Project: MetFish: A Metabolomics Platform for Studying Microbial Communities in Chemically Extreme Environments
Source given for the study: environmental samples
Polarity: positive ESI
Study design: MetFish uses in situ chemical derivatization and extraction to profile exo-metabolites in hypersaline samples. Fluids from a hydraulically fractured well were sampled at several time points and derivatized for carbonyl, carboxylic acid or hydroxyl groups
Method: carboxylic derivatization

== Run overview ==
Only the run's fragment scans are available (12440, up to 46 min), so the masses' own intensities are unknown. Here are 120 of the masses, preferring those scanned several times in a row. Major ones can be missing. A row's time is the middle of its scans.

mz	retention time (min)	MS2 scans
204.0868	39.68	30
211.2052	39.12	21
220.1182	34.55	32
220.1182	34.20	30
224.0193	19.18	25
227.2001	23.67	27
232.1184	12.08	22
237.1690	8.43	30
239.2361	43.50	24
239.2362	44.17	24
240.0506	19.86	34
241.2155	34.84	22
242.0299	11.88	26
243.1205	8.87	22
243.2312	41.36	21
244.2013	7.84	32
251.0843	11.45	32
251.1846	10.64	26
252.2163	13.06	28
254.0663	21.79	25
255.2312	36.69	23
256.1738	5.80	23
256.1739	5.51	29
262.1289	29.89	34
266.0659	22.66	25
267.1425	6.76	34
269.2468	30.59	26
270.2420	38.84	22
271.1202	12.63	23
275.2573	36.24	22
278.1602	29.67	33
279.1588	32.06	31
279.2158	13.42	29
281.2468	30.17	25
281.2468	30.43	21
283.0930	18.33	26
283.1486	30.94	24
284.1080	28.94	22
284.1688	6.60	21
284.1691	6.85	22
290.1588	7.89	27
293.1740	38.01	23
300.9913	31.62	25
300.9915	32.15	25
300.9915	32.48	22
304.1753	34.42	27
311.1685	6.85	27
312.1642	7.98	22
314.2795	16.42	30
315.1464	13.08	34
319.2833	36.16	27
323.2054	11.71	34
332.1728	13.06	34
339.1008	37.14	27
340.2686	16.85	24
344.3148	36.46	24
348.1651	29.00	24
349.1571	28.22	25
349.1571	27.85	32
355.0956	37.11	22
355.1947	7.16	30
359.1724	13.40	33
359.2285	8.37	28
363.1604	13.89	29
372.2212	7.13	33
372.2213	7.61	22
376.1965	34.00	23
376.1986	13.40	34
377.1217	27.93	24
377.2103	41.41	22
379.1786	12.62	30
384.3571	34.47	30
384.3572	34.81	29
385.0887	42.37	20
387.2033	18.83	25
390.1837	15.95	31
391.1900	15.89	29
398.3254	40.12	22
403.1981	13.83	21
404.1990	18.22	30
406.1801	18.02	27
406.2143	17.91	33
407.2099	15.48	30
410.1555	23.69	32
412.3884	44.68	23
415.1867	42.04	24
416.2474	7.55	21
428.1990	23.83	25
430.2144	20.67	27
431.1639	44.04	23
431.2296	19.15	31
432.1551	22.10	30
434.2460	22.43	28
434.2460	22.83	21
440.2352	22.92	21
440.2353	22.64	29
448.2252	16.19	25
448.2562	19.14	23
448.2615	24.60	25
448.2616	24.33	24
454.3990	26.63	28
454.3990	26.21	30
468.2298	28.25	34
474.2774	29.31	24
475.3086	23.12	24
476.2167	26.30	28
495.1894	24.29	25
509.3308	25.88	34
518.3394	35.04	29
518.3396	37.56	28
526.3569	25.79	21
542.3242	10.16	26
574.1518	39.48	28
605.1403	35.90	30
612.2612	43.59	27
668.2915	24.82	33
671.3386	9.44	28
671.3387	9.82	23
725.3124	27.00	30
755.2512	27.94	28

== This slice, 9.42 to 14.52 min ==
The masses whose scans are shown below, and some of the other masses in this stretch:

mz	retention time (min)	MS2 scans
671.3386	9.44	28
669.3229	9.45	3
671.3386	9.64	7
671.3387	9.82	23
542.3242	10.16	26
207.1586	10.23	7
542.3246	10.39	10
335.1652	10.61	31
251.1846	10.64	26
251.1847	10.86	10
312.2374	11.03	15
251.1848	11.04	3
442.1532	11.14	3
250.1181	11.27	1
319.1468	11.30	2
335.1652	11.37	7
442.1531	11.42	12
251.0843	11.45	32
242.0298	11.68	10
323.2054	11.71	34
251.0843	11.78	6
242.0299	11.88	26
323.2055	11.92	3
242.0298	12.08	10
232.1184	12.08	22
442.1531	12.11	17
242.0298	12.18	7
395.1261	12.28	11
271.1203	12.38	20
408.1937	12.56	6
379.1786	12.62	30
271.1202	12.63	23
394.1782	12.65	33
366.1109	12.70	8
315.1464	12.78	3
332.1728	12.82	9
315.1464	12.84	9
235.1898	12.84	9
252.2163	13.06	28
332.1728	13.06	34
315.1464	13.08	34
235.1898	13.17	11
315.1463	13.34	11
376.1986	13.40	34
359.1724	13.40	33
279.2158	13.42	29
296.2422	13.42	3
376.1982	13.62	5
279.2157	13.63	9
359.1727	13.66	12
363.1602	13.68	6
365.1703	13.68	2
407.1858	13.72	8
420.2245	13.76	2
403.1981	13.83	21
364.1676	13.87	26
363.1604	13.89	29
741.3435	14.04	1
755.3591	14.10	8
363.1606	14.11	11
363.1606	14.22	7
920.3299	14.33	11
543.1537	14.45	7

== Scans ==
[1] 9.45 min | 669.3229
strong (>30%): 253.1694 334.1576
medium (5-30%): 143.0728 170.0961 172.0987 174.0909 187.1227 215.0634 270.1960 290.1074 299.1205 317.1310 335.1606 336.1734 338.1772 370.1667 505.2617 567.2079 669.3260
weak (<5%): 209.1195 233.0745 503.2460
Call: Ion formula probably C34H49N6O4S2+.
Peak assignments:
  170.0961 C12H12N+
  174.0909 C11H12NO+
  187.1227 C12H15N2+
  233.0745 C12H13N2OS+
  270.1960 C17H24N3+
  290.1074 C13H16N5OS+
  317.1310 C9H25N4O4S2+
  669.3260 precursor

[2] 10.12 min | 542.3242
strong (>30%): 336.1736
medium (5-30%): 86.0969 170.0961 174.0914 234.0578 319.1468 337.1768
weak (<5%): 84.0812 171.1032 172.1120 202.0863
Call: Small ions: 170.0961 C12H12N+, 86.0969 C5H12N+. Ranked ion formulas (unconfirmed): C27H48N3O6S+, score 0.10. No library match.

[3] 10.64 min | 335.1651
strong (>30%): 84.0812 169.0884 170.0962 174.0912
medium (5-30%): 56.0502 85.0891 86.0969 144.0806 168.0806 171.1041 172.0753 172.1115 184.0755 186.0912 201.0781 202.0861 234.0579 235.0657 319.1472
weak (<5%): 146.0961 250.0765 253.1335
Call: Small ions: 170.0962 C12H12N+, 144.0806 C10H10N+, 86.0969 C5H12N+, 84.0812 C5H10N+, 56.0502 C3H6N+. Possible markers: 84.0812 (lysine or pipecolate immonium). No formula scored well. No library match.

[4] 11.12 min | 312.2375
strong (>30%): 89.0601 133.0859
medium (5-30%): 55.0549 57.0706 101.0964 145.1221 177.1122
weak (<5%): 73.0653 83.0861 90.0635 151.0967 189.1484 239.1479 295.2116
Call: Likely 2-[2-[2-[2-(2-butoxyethoxy)ethoxy]ethoxy]ethoxy]ethanol, CCCCOCCOCCOCCOCCOCCO (C14H30O6, [M+NH4]+). Class: Organooxygen compounds.
Peak assignments:
  55.0549 C4H7+
  57.0706 C4H9+
  83.0861 C6H11+
  89.0601 C4H9O2+
  101.0964 C6H13O+
  133.0859 C6H13O3+
  145.1221 C8H17O2+
Chance of each structure for C14H30O6 [M+NH4]+:
  2-[2-[2-[2-(2-butoxyethoxy)ethoxy]ethoxy]ethoxy]ethanol, CCCCOCCOCCOCCOCCOCCO (0.75)
  none of these (0.25)

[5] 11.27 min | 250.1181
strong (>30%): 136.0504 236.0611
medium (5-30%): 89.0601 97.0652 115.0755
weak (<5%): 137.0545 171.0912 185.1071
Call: Ion formula probably C12H16N3O3+.
Peak assignments:
  97.0652 C6H9O+
  115.0755 C6H11O2+
  136.0504 C6H6N3O+

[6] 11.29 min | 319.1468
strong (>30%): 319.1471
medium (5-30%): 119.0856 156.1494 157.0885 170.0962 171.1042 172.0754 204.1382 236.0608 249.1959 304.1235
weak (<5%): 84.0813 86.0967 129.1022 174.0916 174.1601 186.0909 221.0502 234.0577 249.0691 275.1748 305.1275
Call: C17H23N2O2S+; most likely C17H22N2O2S as [M+H]+. No structure assigned. Class: Naphthalenes.
Peak assignments:
  84.0813 C5H10N+
  86.0967 C5H12N+
  119.0856 C9H11+
  129.1022 C6H13N2O+
  157.0885 C11H11N+•
  170.0962 C12H12N+
  171.1042 C12H13N+•
  172.0754 C11H10NO+
  174.0916 C11H12NO+
  186.0909 C12H12NO+
  204.1382 C13H18NO+
  249.0691 C12H13N2O2S+ (loss of C5H10)
  275.1748 C16H23N2O2+ (loss of CS)
  304.1235 C16H20N2O2S+•
  319.1471 precursor

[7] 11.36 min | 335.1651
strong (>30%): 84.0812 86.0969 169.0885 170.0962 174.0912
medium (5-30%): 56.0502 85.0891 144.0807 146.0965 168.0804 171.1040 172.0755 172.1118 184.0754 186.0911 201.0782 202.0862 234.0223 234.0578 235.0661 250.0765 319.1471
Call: Small ions: 146.0965 C10H12N+, 144.0807 C10H10N+, 86.0969 C5H12N+, 84.0812 C5H10N+, 56.0502 C3H6N+. Possible markers: 84.0812 (lysine or pipecolate immonium). No formula scored well. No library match.

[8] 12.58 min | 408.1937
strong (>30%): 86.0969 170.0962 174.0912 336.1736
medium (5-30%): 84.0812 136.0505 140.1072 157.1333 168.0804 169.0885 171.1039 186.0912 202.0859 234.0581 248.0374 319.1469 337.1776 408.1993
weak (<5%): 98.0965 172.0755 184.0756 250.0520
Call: C20H30N3O4S+; most likely C20H29N3O4S as [M+H]+. No structure assigned.
Peak assignments:
  84.0812 C5H10N+
  86.0969 C5H12N+
  98.0965 C6H12N+
  136.0505 C6H6N3O+
  140.1072 C8H14NO+
  157.1333 C8H17N2O+
  169.0885 C12H11N+•
  170.0962 C12H12N+
  171.1039 C12H13N+•
  174.0912 C11H12NO+
  186.0912 C12H12NO+
  202.0859 C12H12NO2+
  234.0581 C12H12NO2S+
  248.0374 C12H10NO3S+
  319.1469 C17H23N2O2S+ (loss of C3H7NO2)
  336.1736 C17H26N3O2S+ (loss of C3H4O2)
  408.1993 precursor
Chance of each structure for C20H29N3O4S [M+H]+:
  CC(O)C(=O)NCCCCCNS(=O)(=O)c1cccc2c(N(C)C)cccc12 (in silico) (0.21)
  none of these (0.79)

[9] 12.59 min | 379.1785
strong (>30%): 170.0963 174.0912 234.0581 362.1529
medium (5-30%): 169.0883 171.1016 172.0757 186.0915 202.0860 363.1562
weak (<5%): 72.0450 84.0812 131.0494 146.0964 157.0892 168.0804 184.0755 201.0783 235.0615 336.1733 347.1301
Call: C18H27N4O3S+; most likely C18H26N4O3S as [M+H]+. No structure assigned.
Peak assignments:
  170.0963 C12H12N+
  172.0757 C11H10NO+
  174.0912 C11H12NO+
  186.0915 C12H12NO+
  202.0860 C12H12NO2+
  234.0581 C12H12NO2S+
  362.1529 C18H24N3O3S+ (loss of NH3)
Chance of each structure for C18H26N4O3S [M+H]+:
  CN(C)c1cccc2c(S(=O)(=O)NCCCCCNC(N)=O)cccc12 (in silico) (0.21)
  none of these (0.79)

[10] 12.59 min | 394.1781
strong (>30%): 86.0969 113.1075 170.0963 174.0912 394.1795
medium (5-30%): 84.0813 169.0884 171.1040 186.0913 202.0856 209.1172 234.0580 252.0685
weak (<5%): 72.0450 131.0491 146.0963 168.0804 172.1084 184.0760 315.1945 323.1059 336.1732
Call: C19H28N3O4S+; most likely C19H27N3O4S as [M+H]+. No structure assigned. Class: Naphthalenes.
Peak assignments:
  84.0813 C5H10N+
  86.0969 C5H12N+
  113.1075 C6H13N2+
  131.0491 C9H7O+
  170.0963 C12H12N+
  171.1040 C12H13N+•
  174.0912 C11H12NO+
  186.0913 C12H12NO+
  209.1172 C12H17O3+
  234.0580 C12H12NO2S+
  252.0685 C12H14NO3S+
  323.1059 C15H19N2O4S+ (loss of C4H9N)
  394.1795 precursor
Chance of each structure for C19H27N3O4S [M+H]+:
  CN(C)c1cccc2c(S(=O)(=O)NCCCCCNC(=O)CO)cccc12 (in silico) (0.11)
  none of these (0.89)

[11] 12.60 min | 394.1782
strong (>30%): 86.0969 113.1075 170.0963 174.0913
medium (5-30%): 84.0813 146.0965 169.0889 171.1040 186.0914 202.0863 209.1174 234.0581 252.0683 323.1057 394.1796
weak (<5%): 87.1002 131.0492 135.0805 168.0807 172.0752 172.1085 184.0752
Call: C19H28N3O4S+; most likely C19H27N3O4S as [M+H]+. No structure assigned. Class: Naphthalenes.
Peak assignments:
  84.0813 C5H10N+
  86.0969 C5H12N+
  113.1075 C6H13N2+
  131.0492 C9H7O+
  146.0965 C10H12N+
  170.0963 C12H12N+
  171.1040 C12H13N+•
  174.0913 C11H12NO+
  186.0914 C12H12NO+
  202.0863 C12H12NO2+
  209.1174 C12H17O3+
  234.0581 C12H12NO2S+
  252.0683 C12H14NO3S+
  323.1057 C15H19N2O4S+ (loss of C4H9N)
  394.1796 precursor
Chance of each structure for C19H27N3O4S [M+H]+:
  CN(C)c1cccc2c(S(=O)(=O)NCCCCCNC(=O)CO)cccc12 (in silico) (0.11)
  none of these (0.89)

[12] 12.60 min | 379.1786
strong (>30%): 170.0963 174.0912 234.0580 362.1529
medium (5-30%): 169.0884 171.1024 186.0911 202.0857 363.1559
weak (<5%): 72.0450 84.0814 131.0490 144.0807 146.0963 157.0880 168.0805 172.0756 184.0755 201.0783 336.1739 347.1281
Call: C18H27N4O3S+; most likely C18H26N4O3S as [M+H]+. No structure assigned.
Peak assignments:
  146.0963 C10H12N+
  169.0884 C12H11N+•
  170.0963 C12H12N+
  172.0756 C11H10NO+
  174.0912 C11H12NO+
  186.0911 C12H12NO+
  234.0580 C12H12NO2S+
  362.1529 C18H24N3O3S+ (loss of NH3)
Chance of each structure for C18H26N4O3S [M+H]+:
  CN(C)c1cccc2c(S(=O)(=O)NCCCCCNC(N)=O)cccc12 (in silico) (0.21)
  none of these (0.79)

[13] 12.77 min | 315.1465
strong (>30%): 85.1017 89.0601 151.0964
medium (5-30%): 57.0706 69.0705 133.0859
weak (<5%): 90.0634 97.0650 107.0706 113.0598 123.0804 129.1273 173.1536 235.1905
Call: [M+H]+ of C12H26O7S; a weak lead is 2-[2-(2-hexoxyethoxy)ethoxy]ethyl hydrogen sulfate, CCCCCCOCCOCCOCCOS(=O)(=O)O or something close to it. Class: Organic sulfuric acids and derivatives.
Peak assignments:
  57.0706 C4H9+
  69.0705 C5H9+
  85.1017 C6H13+
  89.0601 C4H9O2+
  123.0804 C8H11O+
  129.1273 C8H17O+
  133.0859 C6H13O3+
  151.0964 C6H15O4+
  235.1905 C12H27O4+ (loss of SO3)
Chance of each structure for C12H26O7S [M+H]+:
  2-[2-(2-hexoxyethoxy)ethoxy]ethyl hydrogen sulfate, CCCCCCOCCOCCOCCOS(=O)(=O)O (0.43)
  none of these (0.57)

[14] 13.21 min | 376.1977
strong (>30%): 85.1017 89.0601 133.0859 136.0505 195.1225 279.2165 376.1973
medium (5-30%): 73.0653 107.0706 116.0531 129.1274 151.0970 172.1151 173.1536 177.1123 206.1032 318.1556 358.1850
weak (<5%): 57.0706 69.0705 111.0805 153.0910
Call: Small ions: 151.0970 C6H15O4+, 129.1274 C8H17O+, 107.0706 C4H11O3+, 89.0601 C4H9O2+, 85.1017 C6H13+, 73.0653 C4H9O+. Possible markers: 89.0601 (polyethylene glycol unit). No formula scored well. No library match.

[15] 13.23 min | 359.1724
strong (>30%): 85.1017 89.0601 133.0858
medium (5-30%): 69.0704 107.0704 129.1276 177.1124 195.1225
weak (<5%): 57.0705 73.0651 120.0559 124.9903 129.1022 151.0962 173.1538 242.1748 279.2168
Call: [M+H]+ of C14H30O8S; a weak lead is CCCCCCOCCOCCOCCOCCOS(=O)(=O)O or something close to it.
Peak assignments:
  57.0705 C4H9+
  69.0704 C5H9+
  85.1017 C6H13+
  89.0601 C4H9O2+
  107.0704 C4H11O3+
  129.1276 C8H17O+
  133.0858 C6H13O3+
  177.1124 C8H17O4+
  195.1225 C8H19O5+
  279.2168 C14H31O5+ (loss of SO3)
Chance of each structure for C14H30O8S [M+H]+:
  CCCCCCOCCOCCOCCOCCOS(=O)(=O)O (0.43)
  none of these (0.57)

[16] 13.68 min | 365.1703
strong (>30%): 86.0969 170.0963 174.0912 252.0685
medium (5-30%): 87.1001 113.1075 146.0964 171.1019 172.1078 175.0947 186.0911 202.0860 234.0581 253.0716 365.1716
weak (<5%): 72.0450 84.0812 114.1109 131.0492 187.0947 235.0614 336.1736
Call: Small ions: 170.0963 C12H12N+, 146.0964 C10H12N+, 113.1075 C6H13N2+, 86.0969 C5H12N+. No formula scored well. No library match.

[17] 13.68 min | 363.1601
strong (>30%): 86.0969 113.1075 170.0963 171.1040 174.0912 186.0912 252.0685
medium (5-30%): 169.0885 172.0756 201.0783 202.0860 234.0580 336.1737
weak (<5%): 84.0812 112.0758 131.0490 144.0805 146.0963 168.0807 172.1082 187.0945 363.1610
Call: Small ions: 170.0963 C12H12N+, 113.1075 C6H13N2+, 86.0969 C5H12N+. No formula scored well. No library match.

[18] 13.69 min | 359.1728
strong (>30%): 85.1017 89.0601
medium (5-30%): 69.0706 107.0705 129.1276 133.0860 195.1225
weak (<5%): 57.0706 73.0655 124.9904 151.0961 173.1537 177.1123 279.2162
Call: [M+H]+ of C14H30O8S; a weak lead is CCCCCCOCCOCCOCCOCCOS(=O)(=O)O or something close to it. Class: Organic sulfuric acids and derivatives.
Peak assignments:
  69.0706 C5H9+
  85.1017 C6H13+
  89.0601 C4H9O2+
  107.0705 C4H11O3+
  129.1276 C8H17O+
  133.0860 C6H13O3+
  177.1123 C8H17O4+
  195.1225 C8H19O5+
  279.2162 C14H31O5+ (loss of SO3)
Chance of each structure for C14H30O8S [M+H]+:
  CCCCCCOCCOCCOCCOCCOS(=O)(=O)O (0.43)
  none of these (0.57)

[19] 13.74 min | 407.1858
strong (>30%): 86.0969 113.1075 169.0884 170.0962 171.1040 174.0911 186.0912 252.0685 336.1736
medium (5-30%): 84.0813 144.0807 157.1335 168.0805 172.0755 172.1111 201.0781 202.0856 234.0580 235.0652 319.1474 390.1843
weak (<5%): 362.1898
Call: Small ions: 170.0962 C12H12N+, 144.0807 C10H10N+, 113.1075 C6H13N2+, 86.0969 C5H12N+, 84.0813 C5H10N+. No formula scored well. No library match.

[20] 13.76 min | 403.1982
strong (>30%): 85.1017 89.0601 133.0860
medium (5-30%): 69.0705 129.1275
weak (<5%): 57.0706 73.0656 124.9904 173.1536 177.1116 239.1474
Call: [M+H]+ of C16H34O9S; a weak lead is CCCCCCOCCOCCOCCOCCOCCOS(=O)(=O)O or something close to it. Class: Organic sulfuric acids and derivatives.
Peak assignments:
  69.0705 C5H9+
  73.0656 C4H9O+
  85.1017 C6H13+
  89.0601 C4H9O2+
  129.1275 C8H17O+
  133.0860 C6H13O3+
Chance of each structure for C16H34O9S [M+H]+:
  CCCCCCOCCOCCOCCOCCOCCOS(=O)(=O)O (0.41)
  none of these (0.59)

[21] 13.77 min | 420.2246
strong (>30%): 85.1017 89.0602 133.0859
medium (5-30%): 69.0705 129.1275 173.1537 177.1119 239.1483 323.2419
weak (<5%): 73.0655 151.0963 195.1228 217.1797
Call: Appears at about the same time as scan 20, and the two masses fit one molecule, C16H34O9S, as [M+H]+ there and [M+NH4]+ here. Tentatively CCCCCCOCCOCCOCCOCCOCCOS(=O)(=O)O (C16H34O9S, [M+NH4]+). Class: Organic sulfuric acids and derivatives.
Peak assignments:
  69.0705 C5H9+
  85.1017 C6H13+
  89.0602 C4H9O2+
  129.1275 C8H17O+
  133.0859 C6H13O3+
  151.0963 C6H15O4+
  173.1537 C10H21O2+
  177.1119 C8H17O4+
  217.1797 C12H25O3+
Chance of each structure for C16H34O9S [M+NH4]+:
  CCCCCCOCCOCCOCCOCCOCCOS(=O)(=O)O (0.54)
  none of these (0.46)

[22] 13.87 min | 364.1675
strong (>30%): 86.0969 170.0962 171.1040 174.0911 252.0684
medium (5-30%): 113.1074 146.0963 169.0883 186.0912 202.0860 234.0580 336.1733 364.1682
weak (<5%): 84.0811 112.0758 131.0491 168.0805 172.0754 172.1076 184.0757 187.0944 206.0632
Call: [M+H]+ of C18H25N3O3S; a weak lead is CN(C)c1cccc2c(S(=O)(=O)NCCCCCC(N)=O)cccc12 or something close to it.
Peak assignments:
  86.0969 C5H12N+
  113.1074 C6H13N2+
  146.0963 C10H12N+
  170.0962 C12H12N+
  171.1040 C12H13N+•
  174.0911 C11H12NO+
  186.0912 C12H12NO+
  202.0860 C12H12NO2+
  234.0580 C12H12NO2S+
  252.0684 C12H14NO3S+
  336.1733 C17H26N3O2S+ (loss of CO)
  364.1682 precursor

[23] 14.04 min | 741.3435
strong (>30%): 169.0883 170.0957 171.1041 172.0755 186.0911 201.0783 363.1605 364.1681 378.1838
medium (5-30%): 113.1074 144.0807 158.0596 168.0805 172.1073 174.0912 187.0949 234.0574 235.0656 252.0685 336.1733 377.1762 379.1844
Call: Small ions: 144.0807 C10H10N+, 113.1074 C6H13N2+. No formula scored well. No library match.

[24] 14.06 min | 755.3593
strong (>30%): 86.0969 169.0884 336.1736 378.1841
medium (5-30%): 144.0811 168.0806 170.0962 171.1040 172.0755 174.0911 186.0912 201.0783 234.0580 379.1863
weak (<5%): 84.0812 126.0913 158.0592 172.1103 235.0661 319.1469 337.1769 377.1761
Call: Ion formula probably C38H55N6O6S2+.
Peak assignments:
  86.0969 C5H12N+
  144.0811 C10H10N+
  169.0884 C12H11N+•
  170.0962 C12H12N+
  171.1040 C12H13N+•
  172.0755 C11H10NO+
  174.0911 C11H12NO+
  186.0912 C12H12NO+
  201.0783 C10H9N4O+
  234.0580 C12H12NO2S+

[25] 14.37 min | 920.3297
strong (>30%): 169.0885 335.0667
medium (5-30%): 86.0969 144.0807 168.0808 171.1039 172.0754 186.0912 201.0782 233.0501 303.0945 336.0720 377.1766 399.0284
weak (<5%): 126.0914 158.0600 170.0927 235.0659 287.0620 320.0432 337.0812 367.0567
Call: Small ions: 144.0807 C10H10N+, 86.0969 C5H12N+. No formula scored well. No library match.

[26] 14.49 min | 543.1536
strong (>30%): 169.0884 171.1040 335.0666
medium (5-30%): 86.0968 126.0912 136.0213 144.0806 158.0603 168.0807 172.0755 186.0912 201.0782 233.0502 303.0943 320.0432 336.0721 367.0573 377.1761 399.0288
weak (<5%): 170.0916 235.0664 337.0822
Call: Small ions: 144.0806 C10H10N+, 86.0968 C5H12N+. No formula scored well. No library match.

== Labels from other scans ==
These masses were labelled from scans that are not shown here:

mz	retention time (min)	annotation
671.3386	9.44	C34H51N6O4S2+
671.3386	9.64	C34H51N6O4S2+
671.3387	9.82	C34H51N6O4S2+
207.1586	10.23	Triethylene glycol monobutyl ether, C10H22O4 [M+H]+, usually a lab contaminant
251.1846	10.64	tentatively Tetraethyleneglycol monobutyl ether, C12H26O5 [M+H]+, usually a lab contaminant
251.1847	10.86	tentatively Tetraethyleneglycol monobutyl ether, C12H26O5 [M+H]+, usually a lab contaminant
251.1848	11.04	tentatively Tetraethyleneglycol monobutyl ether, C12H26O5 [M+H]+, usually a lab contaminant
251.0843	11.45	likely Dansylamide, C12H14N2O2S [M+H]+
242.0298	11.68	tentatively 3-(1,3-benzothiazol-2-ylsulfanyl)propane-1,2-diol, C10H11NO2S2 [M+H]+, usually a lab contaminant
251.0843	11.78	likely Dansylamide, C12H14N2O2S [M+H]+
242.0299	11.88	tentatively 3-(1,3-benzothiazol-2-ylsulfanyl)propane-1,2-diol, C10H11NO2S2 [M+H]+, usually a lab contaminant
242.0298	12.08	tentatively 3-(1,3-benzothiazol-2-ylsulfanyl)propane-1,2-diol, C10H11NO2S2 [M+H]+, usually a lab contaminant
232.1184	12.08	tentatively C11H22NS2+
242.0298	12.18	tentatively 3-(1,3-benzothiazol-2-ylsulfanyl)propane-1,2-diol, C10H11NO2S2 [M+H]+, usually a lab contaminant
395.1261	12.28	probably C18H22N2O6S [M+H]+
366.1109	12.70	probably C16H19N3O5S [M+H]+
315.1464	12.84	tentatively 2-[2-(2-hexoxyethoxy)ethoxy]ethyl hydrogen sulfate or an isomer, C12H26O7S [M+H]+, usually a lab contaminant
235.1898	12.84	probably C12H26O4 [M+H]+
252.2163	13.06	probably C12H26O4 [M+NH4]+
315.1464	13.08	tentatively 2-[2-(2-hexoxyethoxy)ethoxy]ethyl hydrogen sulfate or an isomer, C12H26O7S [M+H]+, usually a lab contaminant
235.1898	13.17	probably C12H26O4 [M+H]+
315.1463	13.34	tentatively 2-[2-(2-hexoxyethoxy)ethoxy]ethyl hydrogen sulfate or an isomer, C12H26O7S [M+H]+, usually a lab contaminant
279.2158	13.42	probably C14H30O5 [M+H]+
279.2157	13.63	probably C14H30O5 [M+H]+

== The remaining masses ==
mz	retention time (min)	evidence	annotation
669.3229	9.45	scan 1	tentatively C34H49N6O4S2+
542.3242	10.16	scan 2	not assigned
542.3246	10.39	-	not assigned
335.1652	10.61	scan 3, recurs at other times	not assigned (perhaps background, or a peak's tail)
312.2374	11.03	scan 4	likely 2-[2-[2-[2-(2-butoxyethoxy)ethoxy]ethoxy]ethoxy]ethanol, C14H30O6 [M+NH4]+, usually a lab contaminant
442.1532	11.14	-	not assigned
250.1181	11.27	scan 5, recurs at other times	tentatively C12H16N3O3+ (perhaps background, or a peak's tail)
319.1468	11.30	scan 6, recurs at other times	probably C17H22N2O2S [M+H]+ (perhaps background, or a peak's tail)
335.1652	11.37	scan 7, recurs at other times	not assigned (perhaps background, or a peak's tail)
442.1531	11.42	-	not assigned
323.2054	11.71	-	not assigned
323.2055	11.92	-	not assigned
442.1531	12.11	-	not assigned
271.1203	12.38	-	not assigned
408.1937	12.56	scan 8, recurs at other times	probably C20H29N3O4S [M+H]+ (perhaps background, or a peak's tail)
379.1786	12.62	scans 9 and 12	probably C18H26N4O3S [M+H]+
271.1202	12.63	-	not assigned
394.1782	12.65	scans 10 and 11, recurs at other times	probably C19H27N3O4S [M+H]+ (perhaps background, or a peak's tail)
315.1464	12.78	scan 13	tentatively 2-[2-(2-hexoxyethoxy)ethoxy]ethyl hydrogen sulfate or an isomer, C12H26O7S [M+H]+, usually a lab contaminant
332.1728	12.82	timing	probably [M+NH4]+ of the molecule that gives 315.1464 (C12H26O7S), usually a lab contaminant
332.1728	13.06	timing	probably [M+NH4]+ of the molecule that gives 315.1464 (C12H26O7S), usually a lab contaminant
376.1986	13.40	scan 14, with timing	probably [M+NH4]+ of the molecule that gives 359.1724 (tentatively CCCCCCOCCOCCOCCOCCOS(=O)(=O)O or an isomer), usually a lab contaminant
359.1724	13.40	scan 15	tentatively CCCCCCOCCOCCOCCOCCOS(=O)(=O)O or an isomer, C14H30O8S [M+H]+, usually a lab contaminant
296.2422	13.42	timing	probably [M+NH4]+ of the molecule that gives 279.2158 (C14H30O5)
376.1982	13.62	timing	probably [M+NH4]+ of the molecule that gives 359.1727 (tentatively CCCCCCOCCOCCOCCOCCOS(=O)(=O)O or an isomer), usually a lab contaminant
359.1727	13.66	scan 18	tentatively CCCCCCOCCOCCOCCOCCOS(=O)(=O)O or an isomer, C14H30O8S [M+H]+, usually a lab contaminant
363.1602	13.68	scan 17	not assigned
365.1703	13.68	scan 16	not assigned
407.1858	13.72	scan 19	not assigned
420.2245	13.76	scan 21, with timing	probably [M+NH4]+ of the molecule that gives 403.1981 (tentatively CCCCCCOCCOCCOCCOCCOCCOS(=O)(=O)O or an isomer), usually a lab contaminant
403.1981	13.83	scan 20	tentatively CCCCCCOCCOCCOCCOCCOCCOS(=O)(=O)O or an isomer, C16H34O9S [M+H]+, usually a lab contaminant
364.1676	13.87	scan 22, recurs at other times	tentatively CN(C)c1cccc2c(S(=O)(=O)NCCCCCC(N)=O)cccc12 or an isomer, C18H25N3O3S [M+H]+ (perhaps background, or a peak's tail)
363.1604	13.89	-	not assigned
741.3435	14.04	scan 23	not assigned
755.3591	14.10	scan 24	tentatively C38H55N6O6S2+
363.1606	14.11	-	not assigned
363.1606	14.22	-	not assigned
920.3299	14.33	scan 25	not assigned
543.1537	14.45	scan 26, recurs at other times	not assigned (perhaps background, or a peak's tail)

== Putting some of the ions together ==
- At 12.78 min, 2 masses probably come from one molecule, tentatively 2-[2-(2-hexoxyethoxy)ethoxy]ethyl hydrogen sulfate or an isomer (C12H26O7S), usually a lab contaminant: 315.1464 [M+H]+ and 332.1728 [M+NH4]+.
- At 13.08 min, 2 masses probably come from one molecule, tentatively 2-[2-(2-hexoxyethoxy)ethoxy]ethyl hydrogen sulfate or an isomer (C12H26O7S), usually a lab contaminant: 315.1464 [M+H]+ and 332.1728 [M+NH4]+.
- At 13.40 min, 2 masses probably come from one molecule, tentatively CCCCCCOCCOCCOCCOCCOS(=O)(=O)O or an isomer (C14H30O8S), usually a lab contaminant: 359.1724 [M+H]+ and 376.1986 [M+NH4]+.
- At 13.42 min, 2 masses probably come from one molecule, C14H30O5: 279.2158 [M+H]+ and 296.2422 [M+NH4]+.
- At 13.66 min, 2 masses probably come from one molecule, tentatively CCCCCCOCCOCCOCCOCCOS(=O)(=O)O or an isomer (C14H30O8S), usually a lab contaminant: 359.1727 [M+H]+ and 376.1982 [M+NH4]+.
- At 13.83 min, 2 masses probably come from one molecule, tentatively CCCCCCOCCOCCOCCOCCOCCOS(=O)(=O)O or an isomer (C16H34O9S), usually a lab contaminant: 403.1981 [M+H]+ and 420.2245 [M+NH4]+.